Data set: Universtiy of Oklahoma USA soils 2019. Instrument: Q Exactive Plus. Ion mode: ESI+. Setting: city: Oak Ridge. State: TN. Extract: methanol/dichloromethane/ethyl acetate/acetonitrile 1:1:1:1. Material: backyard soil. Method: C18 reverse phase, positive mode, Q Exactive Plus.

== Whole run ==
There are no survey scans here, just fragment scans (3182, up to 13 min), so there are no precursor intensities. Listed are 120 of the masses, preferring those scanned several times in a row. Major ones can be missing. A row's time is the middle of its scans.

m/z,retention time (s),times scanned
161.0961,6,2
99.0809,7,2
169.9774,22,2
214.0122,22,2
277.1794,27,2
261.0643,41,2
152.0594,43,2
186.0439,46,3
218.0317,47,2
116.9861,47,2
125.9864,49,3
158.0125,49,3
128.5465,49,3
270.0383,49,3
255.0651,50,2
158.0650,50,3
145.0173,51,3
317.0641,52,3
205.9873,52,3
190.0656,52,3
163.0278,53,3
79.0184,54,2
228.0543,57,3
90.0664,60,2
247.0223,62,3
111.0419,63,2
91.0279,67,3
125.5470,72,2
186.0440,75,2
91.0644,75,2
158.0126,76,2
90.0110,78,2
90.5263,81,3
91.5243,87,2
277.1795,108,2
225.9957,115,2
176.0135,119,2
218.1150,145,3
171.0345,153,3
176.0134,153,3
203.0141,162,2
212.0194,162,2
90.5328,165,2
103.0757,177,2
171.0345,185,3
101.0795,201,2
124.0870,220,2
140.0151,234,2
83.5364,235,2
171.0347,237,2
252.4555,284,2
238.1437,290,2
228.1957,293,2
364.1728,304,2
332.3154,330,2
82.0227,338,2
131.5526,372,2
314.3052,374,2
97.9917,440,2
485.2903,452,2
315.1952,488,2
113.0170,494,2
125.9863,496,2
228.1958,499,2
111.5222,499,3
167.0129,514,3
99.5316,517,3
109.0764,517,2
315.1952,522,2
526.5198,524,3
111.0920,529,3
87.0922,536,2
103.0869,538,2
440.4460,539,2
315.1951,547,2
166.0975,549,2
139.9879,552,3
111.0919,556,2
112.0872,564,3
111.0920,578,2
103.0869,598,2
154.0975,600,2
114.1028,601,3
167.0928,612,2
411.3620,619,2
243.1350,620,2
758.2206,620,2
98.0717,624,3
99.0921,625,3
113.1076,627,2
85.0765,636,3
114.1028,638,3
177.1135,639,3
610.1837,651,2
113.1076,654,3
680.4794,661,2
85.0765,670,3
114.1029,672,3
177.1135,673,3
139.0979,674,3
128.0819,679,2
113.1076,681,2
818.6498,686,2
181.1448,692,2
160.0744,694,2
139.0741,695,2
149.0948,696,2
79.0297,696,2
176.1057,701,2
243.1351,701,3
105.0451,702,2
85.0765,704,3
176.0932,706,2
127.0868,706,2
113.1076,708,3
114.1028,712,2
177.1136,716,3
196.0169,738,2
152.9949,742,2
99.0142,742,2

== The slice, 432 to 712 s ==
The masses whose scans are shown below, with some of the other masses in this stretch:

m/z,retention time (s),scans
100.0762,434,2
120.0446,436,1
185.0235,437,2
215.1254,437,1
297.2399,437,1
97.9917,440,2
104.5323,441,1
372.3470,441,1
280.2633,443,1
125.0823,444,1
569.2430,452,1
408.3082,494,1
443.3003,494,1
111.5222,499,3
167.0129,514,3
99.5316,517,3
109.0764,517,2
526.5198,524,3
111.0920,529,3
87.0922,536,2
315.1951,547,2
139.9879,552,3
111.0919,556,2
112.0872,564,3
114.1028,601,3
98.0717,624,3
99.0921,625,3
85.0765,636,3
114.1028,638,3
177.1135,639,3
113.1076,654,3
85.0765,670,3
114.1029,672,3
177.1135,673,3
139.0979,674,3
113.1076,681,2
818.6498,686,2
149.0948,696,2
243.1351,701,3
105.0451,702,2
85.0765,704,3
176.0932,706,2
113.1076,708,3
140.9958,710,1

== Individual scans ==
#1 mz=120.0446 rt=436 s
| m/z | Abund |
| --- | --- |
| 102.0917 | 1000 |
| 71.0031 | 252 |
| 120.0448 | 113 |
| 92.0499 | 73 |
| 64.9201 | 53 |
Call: Best ion formula, uncertain: C7H6NO+. Possibly formed in the source.

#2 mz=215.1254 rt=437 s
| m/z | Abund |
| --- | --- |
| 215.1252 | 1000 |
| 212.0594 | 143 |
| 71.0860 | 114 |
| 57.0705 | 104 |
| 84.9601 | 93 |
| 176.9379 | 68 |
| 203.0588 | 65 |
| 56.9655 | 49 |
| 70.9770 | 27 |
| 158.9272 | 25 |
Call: Likely inorganic or metal-containing ion. A better scan would help confirm this. (p = 0.78)

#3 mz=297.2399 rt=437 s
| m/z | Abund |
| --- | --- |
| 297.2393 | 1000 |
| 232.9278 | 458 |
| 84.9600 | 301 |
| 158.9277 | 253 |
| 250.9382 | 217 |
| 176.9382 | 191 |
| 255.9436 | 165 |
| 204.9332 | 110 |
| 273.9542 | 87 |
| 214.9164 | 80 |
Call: Likely inorganic or metal-containing ion. (p = 0.80)

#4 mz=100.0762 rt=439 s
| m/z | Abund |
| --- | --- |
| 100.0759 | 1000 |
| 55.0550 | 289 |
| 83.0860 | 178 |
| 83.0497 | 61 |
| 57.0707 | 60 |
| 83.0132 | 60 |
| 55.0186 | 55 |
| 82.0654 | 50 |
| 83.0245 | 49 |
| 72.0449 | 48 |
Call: Likely formula C5H9NO ([M+H]+, ion C5H10NO+). (p = 0.72).
Peaks:
55.0186: C3H3O+ (loss of C2H7N)
55.0550: C4H7+ (loss of CH3NO)
57.0707: C4H9+ (loss of HNCO)
72.0449: C3H6NO+ (loss of C2H4)
82.0654: C5H8N+ (loss of H2O)
83.0497: C5H7O+ (loss of NH3)
100.0759: C5H10NO+ (precursor)

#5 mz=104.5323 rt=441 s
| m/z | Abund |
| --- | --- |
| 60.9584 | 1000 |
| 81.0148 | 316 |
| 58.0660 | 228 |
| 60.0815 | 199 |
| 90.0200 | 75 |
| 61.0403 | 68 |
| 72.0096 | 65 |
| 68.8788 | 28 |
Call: No annotation.

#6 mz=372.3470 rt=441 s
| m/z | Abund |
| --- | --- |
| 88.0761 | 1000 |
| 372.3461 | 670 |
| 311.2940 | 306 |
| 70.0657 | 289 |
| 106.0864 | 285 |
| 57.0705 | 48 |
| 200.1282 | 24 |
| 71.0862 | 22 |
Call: Likely formula C22H45NO3 ([M+H]+, ion C22H46NO3+). (p = 0.90).
Peaks:
57.0705: C4H9+
70.0657: C4H8N+
88.0761: C4H10NO+
106.0864: C4H12NO2+
311.2940: C20H39O2+ (loss of C2H7NO)
372.3461: C22H46NO3+ (precursor)

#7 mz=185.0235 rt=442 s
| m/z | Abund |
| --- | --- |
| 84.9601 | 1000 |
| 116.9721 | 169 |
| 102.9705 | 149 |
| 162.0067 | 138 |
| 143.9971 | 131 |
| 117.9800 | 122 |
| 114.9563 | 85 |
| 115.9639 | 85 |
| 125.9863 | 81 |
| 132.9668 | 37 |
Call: Likely inorganic or metal-containing ion. (p = 0.80)

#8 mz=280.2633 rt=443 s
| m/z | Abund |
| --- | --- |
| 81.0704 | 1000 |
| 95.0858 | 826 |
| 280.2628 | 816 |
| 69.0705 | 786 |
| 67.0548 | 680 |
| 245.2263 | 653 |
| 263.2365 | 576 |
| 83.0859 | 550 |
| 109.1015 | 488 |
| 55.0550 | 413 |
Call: Tentatively the lipid FA 18:2 amide (C18H33NO, [M+H]+). (p = 0.66).
Peaks:
55.0550: C4H7+
67.0548: C5H7+
69.0705: C5H9+
81.0704: C6H9+ (loss of C12H25NO)
83.0859: C6H11+ (loss of C12H23NO)
95.0858: C7H11+ (loss of C11H23NO)
109.1015: C8H13+ (loss of C10H21NO)
245.2263: C18H29+ (loss of H2O + NH3)
263.2365: C18H31O+ (loss of NH3)
280.2628: C18H34NO+ (precursor)

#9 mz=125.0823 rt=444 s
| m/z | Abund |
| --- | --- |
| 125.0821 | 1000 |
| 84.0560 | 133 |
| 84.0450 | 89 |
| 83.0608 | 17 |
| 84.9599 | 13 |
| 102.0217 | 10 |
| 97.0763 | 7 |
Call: Small ions: 97.0763 C5H9N2+, 84.0450 C4H6NO+, 83.0608 C4H7N2+.

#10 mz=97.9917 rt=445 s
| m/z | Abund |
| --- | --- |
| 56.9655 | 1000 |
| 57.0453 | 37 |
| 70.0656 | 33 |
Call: Likely inorganic or metal-containing ion. A better scan would help confirm this. (p = 0.78)

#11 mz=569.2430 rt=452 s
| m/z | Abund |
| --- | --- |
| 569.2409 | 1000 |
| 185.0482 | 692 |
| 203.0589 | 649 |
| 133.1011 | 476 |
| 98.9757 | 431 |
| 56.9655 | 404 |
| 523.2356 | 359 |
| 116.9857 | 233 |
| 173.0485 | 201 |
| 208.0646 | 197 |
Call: Small ions: 133.1011 C10H13+.

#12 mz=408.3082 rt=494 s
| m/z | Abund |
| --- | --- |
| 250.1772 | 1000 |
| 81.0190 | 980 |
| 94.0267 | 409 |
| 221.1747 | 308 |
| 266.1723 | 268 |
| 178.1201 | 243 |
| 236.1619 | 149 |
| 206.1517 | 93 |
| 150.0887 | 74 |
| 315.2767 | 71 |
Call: Tentative formulas, best first: C22H43NNaO4+ 0.08.

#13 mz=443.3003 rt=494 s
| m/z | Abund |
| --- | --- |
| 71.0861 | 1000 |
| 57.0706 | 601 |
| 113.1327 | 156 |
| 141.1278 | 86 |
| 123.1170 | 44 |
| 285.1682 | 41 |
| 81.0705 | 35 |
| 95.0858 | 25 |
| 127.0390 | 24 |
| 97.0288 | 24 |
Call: Best ion formula, uncertain: C24H43O7+. (p = 0.78).
Peaks:
57.0706: C4H9+
71.0861: C5H11+
113.1327: C8H17+
123.1170: C9H15+
141.1278: C9H17O+

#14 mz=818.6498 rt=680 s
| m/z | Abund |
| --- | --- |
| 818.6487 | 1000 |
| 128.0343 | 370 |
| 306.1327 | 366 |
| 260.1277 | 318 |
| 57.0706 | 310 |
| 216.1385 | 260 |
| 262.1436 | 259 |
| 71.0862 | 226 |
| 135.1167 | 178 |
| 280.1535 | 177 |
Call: Small ions: 135.1167 C10H15+, 128.0343 C5H6NO3+, 71.0862 C5H11+, 57.0706 C4H9+.

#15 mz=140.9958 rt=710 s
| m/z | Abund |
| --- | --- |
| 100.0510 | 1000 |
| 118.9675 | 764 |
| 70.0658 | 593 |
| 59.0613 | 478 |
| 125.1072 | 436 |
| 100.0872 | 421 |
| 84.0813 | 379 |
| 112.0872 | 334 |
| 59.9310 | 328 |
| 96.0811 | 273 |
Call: Unassigned.

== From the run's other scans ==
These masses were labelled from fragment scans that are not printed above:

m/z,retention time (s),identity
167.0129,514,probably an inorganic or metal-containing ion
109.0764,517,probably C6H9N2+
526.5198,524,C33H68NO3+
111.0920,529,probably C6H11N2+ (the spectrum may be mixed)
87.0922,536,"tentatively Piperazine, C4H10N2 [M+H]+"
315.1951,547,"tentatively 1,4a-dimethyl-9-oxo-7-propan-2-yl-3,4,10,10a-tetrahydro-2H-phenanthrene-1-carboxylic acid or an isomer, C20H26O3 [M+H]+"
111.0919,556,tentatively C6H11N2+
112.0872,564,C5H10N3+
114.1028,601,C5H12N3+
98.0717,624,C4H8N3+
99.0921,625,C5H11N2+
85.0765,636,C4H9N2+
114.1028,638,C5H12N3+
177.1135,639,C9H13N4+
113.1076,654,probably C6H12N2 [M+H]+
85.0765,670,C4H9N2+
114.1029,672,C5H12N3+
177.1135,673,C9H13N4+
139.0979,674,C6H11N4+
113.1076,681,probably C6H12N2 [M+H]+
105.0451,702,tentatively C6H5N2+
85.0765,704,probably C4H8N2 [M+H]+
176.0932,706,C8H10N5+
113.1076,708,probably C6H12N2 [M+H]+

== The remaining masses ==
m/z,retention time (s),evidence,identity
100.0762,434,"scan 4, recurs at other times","probably C5H9NO [M+H]+ (perhaps background, or a peak's tail)"
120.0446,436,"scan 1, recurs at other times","tentatively C7H6NO+ (perhaps background, or a peak's tail)"
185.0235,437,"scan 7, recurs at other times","probably an inorganic or metal-containing ion (perhaps background, or a peak's tail)"
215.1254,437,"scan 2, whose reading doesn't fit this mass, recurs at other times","not assigned (perhaps background, or a peak's tail)"
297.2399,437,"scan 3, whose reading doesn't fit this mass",not assigned
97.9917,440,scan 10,probably an inorganic or metal-containing ion
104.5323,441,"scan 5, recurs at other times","not assigned (perhaps background, or a peak's tail)"
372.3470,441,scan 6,probably C22H45NO3 [M+H]+
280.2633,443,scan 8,"tentatively FA 18:2 amide, C18H33NO [M+H]+"
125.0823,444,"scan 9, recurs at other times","not assigned (perhaps background, or a peak's tail)"
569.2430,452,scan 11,not assigned
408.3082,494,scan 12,not assigned
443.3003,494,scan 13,tentatively C24H43O7+
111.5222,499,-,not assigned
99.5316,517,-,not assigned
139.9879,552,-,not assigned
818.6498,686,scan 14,not assigned
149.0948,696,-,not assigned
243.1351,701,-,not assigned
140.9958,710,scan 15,not assigned